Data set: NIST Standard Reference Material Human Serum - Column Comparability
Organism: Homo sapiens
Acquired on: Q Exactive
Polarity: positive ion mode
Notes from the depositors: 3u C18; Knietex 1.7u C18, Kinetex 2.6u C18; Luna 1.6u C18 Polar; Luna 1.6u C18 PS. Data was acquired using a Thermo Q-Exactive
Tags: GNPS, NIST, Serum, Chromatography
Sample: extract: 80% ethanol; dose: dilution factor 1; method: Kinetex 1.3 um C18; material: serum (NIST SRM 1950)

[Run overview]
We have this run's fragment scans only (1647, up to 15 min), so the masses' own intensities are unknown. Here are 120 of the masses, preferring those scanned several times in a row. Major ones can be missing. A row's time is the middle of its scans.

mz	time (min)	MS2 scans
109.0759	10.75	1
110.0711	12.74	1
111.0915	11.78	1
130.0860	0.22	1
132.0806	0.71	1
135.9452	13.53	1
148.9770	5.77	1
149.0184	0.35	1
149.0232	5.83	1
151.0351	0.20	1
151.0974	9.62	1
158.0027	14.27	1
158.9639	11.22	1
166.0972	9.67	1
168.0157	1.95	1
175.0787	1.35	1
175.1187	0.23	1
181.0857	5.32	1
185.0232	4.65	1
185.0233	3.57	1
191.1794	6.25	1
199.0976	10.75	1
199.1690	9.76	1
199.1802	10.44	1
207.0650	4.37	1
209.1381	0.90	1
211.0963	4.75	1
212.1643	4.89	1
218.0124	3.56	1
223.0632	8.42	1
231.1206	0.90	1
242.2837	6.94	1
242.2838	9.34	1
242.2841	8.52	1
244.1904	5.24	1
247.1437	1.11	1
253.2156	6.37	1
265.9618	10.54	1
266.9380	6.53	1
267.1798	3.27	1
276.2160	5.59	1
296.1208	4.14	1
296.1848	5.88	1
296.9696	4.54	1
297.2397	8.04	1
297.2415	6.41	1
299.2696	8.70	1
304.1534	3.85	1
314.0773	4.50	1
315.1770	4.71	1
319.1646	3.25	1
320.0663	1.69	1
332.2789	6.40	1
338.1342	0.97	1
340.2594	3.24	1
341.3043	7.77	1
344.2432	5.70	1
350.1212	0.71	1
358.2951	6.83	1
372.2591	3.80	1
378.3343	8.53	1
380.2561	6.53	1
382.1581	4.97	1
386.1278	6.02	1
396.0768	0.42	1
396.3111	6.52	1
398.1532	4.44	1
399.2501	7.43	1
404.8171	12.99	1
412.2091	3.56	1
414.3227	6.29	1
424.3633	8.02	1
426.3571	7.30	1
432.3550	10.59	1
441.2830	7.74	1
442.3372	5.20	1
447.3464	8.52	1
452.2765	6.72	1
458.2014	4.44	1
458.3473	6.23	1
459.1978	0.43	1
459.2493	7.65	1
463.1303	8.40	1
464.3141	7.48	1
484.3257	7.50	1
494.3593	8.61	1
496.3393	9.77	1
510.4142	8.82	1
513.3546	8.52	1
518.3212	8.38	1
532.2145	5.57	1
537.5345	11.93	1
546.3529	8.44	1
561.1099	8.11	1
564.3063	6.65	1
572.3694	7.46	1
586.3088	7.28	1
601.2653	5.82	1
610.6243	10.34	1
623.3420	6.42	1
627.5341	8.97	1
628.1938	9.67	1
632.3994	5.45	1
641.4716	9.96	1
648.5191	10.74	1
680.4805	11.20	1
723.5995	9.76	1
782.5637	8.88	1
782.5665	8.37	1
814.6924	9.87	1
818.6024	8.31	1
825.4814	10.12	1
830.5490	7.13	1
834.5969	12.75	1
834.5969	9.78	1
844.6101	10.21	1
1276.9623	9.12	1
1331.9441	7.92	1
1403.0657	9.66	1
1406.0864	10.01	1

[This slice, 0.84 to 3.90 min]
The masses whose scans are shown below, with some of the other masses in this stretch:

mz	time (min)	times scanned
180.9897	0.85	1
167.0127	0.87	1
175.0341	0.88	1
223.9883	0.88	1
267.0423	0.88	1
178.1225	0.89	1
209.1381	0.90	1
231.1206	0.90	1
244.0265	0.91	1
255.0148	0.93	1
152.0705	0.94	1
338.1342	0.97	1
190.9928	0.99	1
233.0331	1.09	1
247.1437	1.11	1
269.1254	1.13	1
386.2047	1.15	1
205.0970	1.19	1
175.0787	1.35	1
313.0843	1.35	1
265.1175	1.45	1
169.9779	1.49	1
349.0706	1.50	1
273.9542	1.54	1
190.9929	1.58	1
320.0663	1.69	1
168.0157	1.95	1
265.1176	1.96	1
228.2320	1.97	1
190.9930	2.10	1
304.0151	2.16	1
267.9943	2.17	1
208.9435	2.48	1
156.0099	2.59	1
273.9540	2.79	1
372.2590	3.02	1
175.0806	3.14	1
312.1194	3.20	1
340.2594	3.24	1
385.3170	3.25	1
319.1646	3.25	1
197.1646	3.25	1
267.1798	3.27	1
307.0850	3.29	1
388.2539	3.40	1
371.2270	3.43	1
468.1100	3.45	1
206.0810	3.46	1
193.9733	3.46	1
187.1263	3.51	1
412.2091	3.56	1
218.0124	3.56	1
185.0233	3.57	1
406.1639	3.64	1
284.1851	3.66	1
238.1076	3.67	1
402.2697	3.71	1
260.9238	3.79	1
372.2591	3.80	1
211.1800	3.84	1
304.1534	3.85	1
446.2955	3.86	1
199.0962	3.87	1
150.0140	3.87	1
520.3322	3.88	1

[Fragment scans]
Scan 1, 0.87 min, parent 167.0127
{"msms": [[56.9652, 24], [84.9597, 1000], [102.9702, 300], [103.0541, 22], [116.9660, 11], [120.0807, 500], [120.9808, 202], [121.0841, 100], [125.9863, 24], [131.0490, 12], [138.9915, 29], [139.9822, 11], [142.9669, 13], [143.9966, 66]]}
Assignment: Probably not a sample metabolite as such: calcium adduct ion, CaC5H7N2O2+.

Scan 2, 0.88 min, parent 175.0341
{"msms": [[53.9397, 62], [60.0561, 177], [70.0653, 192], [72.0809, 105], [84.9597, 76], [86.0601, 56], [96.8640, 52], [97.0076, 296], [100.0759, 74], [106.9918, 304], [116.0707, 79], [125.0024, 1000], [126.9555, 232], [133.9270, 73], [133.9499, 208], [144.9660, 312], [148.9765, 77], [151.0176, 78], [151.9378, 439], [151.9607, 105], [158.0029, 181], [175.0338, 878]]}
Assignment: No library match. Formula: undetermined.

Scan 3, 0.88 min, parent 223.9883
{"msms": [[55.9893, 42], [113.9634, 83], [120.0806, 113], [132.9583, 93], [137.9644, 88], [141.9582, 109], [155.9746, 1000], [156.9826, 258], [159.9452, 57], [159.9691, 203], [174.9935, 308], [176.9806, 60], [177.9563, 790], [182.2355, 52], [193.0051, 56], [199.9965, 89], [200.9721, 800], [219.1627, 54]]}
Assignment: Reads as inorganic or metal-containing ion.

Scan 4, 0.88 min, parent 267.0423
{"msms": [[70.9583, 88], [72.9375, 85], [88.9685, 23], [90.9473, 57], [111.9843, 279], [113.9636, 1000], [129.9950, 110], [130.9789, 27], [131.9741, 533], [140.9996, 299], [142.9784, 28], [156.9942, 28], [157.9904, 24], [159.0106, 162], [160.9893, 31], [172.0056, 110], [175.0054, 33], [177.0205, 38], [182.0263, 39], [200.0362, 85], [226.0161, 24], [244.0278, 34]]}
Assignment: Probably not a sample metabolite as such: iron adduct ion, FeC10H15N2O3+.

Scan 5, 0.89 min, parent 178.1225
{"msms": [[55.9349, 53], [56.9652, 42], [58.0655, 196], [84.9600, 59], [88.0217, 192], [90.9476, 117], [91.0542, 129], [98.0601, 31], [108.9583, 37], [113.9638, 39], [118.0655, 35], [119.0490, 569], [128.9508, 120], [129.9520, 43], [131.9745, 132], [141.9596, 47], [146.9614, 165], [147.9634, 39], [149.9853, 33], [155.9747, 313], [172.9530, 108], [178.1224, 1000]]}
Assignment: The ion is C11H16NO+.

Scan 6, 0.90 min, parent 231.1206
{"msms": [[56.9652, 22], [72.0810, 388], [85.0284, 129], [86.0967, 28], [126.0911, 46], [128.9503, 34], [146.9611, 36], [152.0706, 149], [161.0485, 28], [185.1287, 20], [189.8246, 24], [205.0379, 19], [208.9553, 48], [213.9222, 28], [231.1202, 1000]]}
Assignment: The ion is C9H20NaO5+. This ion alone may not settle the call.

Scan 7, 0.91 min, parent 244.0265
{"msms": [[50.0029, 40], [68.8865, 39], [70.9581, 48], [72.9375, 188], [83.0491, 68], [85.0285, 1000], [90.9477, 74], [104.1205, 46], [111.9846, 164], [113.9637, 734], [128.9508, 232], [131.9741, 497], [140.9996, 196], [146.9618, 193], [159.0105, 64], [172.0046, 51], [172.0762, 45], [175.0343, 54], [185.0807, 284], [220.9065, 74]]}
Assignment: Reads as inorganic or metal-containing ion.

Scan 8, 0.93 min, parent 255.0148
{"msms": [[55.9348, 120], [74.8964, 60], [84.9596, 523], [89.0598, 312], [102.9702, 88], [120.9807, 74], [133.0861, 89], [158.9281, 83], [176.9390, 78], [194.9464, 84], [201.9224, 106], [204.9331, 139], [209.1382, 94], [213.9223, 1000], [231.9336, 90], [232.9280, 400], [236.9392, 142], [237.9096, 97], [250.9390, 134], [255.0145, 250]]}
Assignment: Reads as inorganic or metal-containing ion.

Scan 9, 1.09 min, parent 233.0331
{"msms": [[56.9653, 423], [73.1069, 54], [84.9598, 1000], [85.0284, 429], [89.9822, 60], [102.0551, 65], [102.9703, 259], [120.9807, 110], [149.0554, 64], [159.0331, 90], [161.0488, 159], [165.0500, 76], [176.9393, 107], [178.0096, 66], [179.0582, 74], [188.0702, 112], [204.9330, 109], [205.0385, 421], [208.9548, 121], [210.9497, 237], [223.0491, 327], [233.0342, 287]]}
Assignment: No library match. Formula: undetermined. Losses from the precursor: CO to 205.0385. Small ions: 102.0551 C4H8NO2+, 85.0284 C4H5O2+.

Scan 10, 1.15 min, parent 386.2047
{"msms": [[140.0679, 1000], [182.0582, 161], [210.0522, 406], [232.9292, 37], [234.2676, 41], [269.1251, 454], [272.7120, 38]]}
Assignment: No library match. Formula candidates: C19H29N3NaO4+ 0.11.

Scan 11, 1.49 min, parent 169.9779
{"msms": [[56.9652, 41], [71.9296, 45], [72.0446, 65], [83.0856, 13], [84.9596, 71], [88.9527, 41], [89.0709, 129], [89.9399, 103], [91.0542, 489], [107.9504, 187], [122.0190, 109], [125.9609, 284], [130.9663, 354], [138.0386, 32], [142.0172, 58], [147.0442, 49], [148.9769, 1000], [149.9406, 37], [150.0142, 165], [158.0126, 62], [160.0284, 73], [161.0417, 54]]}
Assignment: Reads as inorganic or metal-containing ion.

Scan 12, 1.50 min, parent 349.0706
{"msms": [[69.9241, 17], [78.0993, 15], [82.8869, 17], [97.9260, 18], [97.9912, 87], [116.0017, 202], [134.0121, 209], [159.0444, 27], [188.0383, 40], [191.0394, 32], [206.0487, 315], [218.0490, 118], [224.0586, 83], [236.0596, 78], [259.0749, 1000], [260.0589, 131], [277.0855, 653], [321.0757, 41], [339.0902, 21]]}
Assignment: Probably not a sample metabolite as such: calcium adduct ion, CaC14H17N2O6+.

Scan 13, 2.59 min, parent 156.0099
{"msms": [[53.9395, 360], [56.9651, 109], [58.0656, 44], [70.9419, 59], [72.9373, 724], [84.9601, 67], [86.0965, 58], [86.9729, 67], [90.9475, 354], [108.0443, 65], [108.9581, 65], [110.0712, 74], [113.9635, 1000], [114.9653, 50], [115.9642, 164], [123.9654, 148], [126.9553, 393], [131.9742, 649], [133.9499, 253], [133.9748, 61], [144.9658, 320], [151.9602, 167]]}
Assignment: Reads as inorganic or metal-containing ion.

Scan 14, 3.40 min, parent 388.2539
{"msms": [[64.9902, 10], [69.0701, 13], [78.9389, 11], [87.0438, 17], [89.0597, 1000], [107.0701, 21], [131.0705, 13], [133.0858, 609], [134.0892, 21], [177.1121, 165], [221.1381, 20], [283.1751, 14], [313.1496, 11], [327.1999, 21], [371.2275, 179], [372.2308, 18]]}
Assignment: [M+NH4]+ of C16H34O9; best candidate, uncertain: Octaethylene glycol, OCCOCCOCCOCCOCCOCCOCCOCCO.
Chance of each structure for C16H34O9 [M+NH4]+:
Octaethylene glycol, OCCOCCOCCOCCOCCOCCOCCOCCO, p=0.70
other, p=0.30

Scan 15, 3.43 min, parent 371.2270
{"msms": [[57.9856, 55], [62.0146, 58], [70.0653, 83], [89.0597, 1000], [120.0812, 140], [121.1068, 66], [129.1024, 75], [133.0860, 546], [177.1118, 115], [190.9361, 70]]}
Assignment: Appears at about the same time as scan 14, and the two masses fit one molecule, C16H34O9, as [M+NH4]+ there and [M+H]+ here. From this scan alone: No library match. Formula candidates: C16H35O9+ 0.32. Small ions: 133.0860 C6H13O3+, 129.1024 C6H13N2O+, 120.0812 C8H10N+, 89.0597 C4H9O2+, 70.0653 C4H8N+.

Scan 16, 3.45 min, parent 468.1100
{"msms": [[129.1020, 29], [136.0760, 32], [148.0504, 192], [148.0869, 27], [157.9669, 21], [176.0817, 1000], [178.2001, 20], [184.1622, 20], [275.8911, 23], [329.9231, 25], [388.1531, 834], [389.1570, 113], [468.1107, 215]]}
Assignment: Assigned product ions: 388.1531 C19H23ClN5O2+, 176.0817 C9H10N3O+, 148.0504 C7H6N3O+. C19H23ClN5O5S+; most likely C19H22ClN5O5S as [M+H]+. No structure assigned.
Chance of each structure for C19H22ClN5O5S [M+H]+:
O=c1n(CCCN2CCN(c3ccc(OS(=O)(=O)O)c(Cl)c3)CC2)nc2ccccn12 (in silico), p=0.14
O=c1n(CCCN2CCN(c3ccc(Cl)c(OS(=O)(=O)O)c3)CC2)nc2ccccn12 (in silico), p=0.08
other, p=0.78

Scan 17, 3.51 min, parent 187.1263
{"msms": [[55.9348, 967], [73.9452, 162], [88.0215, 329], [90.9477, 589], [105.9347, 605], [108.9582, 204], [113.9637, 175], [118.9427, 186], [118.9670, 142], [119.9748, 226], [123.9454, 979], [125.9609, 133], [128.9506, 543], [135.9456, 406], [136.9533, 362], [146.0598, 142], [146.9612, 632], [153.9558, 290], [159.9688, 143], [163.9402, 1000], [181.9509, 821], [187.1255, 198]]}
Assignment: Tentative composition C9H19N2S+. The call may need more than this one scan. Some main peaks are unassigned, so the spectrum may be mixed.

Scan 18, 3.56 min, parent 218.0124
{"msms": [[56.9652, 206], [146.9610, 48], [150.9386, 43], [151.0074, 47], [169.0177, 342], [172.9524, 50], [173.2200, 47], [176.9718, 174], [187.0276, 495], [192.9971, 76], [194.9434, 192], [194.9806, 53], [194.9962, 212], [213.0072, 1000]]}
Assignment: Reads as metal adduct ion.

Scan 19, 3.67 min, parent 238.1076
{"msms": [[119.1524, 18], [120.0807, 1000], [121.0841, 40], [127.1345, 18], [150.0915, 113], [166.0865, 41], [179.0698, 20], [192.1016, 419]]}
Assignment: C12H16NO4+; most likely C12H15NO4 as [M+H]+. No structure assigned.
Chance of each structure for C12H15NO4 [M+H]+:
N-lactoyl-phenylalanine, CC(O)C(=O)NC(Cc1ccccc1)C(=O)O, p=0.21
other, p=0.79

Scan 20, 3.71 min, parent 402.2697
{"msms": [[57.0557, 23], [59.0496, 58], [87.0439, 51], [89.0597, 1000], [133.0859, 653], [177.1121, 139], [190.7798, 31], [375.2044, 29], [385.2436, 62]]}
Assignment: C17H40NO9+; most likely C17H36O9 as [M+NH4]+. No structure assigned. Class: Organooxygen compounds.
Chance of each structure for C17H36O9 [M+NH4]+:
COCCOCCOCCOCCOCCOCCOCCOCCO, p=0.23
OCCOCCOCCOCCCOCCOCCOCCOCCO (in silico), p=0.06
OCCOCCOCCCOCCOCCOCCOCCOCCO (in silico), p=0.03
other, p=0.68

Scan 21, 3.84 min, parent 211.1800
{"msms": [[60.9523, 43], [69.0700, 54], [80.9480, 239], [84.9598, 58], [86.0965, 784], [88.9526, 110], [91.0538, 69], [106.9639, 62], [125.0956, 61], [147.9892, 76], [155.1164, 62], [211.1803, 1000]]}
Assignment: The ion is C12H23N2O+.

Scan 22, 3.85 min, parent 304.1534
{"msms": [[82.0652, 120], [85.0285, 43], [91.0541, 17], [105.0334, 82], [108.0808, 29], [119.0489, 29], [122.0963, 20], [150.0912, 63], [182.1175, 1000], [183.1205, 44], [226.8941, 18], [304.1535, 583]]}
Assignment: Neutral losses: C7H6O2 (benzoic acid) to 182.1175. Putatively Cocaine (C17H21NO4, [M+H]+): COC(=O)C1C(OC(=O)c2ccccc2)CC2CCC1N2C

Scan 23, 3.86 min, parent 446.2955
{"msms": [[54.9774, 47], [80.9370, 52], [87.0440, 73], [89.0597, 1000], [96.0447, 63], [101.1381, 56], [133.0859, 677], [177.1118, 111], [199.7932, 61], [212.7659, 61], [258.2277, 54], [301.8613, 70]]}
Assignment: Fragment formulas: 133.0859 C6H13O3+, 89.0597 C4H9O2+. C19H44NO10+; most likely C19H40O10 as [M+NH4]+. No structure assigned.
Chance of each structure for C19H40O10 [M+NH4]+:
CC(O)COCCOCCOCCOCCOCCOCCOCCOCCO, p=0.27
CC(CO)OCCOCCOCCOCCOCCOCCOCCOCCO (in silico), p=0.09
nonaethylene glycol monomethyl ether, COCCOCCOCCOCCOCCOCCOCCOCCOCCO, p=0.07
OCCCOCCOCCOCCOCCOCCOCCOCCOCCO (in silico), p=0.04
other, p=0.53

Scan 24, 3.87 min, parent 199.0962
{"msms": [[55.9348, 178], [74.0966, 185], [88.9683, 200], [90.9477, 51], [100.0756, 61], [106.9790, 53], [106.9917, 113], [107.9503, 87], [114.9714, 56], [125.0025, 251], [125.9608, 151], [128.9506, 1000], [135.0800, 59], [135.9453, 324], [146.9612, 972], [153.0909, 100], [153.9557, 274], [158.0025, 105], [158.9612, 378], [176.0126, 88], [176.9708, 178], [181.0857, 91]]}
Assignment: Tentative composition C10H15O4+. This ion alone may not settle the call. Some main peaks are unassigned, so the spectrum may be mixed.

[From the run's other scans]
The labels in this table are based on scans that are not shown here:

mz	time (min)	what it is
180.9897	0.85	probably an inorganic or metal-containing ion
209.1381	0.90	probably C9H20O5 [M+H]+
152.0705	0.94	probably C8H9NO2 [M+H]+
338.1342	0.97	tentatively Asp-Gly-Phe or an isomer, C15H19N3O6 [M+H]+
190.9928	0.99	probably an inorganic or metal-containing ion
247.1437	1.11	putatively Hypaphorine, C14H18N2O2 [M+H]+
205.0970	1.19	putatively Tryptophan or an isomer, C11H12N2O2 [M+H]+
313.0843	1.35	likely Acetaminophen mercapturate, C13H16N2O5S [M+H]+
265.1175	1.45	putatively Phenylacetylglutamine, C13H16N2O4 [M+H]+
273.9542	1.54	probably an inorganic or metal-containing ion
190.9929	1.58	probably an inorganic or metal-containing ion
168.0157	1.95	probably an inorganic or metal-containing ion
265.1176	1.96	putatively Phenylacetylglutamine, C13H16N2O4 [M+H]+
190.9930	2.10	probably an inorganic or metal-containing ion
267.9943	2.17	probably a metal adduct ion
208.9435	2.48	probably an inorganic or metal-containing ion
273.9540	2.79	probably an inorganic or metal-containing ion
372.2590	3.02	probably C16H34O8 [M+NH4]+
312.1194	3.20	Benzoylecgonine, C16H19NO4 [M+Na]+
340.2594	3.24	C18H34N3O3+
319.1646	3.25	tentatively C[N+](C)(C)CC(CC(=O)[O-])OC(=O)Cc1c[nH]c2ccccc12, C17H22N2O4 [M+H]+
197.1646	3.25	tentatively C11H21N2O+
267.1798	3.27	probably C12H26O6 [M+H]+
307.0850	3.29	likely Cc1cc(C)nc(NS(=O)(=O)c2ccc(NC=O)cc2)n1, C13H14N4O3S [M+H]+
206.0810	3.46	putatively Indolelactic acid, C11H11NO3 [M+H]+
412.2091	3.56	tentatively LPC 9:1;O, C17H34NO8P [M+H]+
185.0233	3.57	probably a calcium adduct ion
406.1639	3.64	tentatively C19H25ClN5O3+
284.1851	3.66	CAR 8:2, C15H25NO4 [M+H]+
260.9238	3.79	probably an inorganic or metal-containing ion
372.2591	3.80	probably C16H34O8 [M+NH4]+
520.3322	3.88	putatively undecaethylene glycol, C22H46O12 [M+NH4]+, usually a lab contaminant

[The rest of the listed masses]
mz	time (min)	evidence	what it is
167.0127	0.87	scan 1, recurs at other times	probably a calcium adduct ion (perhaps background, or a peak's tail)
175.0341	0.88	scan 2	unknown
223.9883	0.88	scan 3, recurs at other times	probably an inorganic or metal-containing ion (perhaps background, or a peak's tail)
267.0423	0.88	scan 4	probably an iron adduct ion
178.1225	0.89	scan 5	probably C11H16NO+
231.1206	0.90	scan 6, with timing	probably [M+Na]+ of the molecule that gives 209.1381 (C9H20O5)
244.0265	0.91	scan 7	probably an inorganic or metal-containing ion
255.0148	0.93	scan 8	probably an inorganic or metal-containing ion
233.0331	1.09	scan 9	unknown
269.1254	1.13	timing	probably [M+Na]+ of the molecule that gives 247.1437 (putatively Hypaphorine)
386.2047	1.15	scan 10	unknown
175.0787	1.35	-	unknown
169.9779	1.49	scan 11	probably an inorganic or metal-containing ion
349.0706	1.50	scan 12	probably a calcium adduct ion
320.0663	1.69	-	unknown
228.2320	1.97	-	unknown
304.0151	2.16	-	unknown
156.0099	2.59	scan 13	probably an inorganic or metal-containing ion
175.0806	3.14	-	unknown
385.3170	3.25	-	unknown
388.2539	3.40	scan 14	tentatively Octaethylene glycol, C16H34O9 [M+NH4]+, usually a lab contaminant
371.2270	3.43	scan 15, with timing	probably [M+H]+ of the molecule that gives 388.2539 (tentatively Octaethylene glycol), usually a lab contaminant
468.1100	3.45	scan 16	probably C19H22ClN5O5S [M+H]+
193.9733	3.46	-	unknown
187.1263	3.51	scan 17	tentatively C9H19N2S+ (the spectrum may be mixed)
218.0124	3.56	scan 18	probably a metal adduct ion
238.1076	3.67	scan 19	probably C12H15NO4 [M+H]+
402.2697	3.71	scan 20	probably C17H36O9 [M+NH4]+
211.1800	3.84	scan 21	C12H23N2O+
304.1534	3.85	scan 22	putatively Cocaine, C17H21NO4 [M+H]+
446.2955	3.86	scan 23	probably C19H40O10 [M+NH4]+
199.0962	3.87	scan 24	tentatively C10H15O4+ (the spectrum may be mixed)
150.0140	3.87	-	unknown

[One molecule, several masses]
- At 0.90 min, 2 masses probably come from one molecule, C9H20O5: 209.1381 [M+H]+ and 231.1206 [M+Na]+.
- At 1.11 min, 2 masses probably come from one molecule, putatively Hypaphorine (C14H18N2O2): 247.1437 [M+H]+ and 269.1254 [M+Na]+.
- At 3.40 min, 2 masses probably come from one molecule, tentatively Octaethylene glycol (C16H34O9), usually a lab contaminant: 388.2539 [M+NH4]+ and 371.2270 [M+H]+.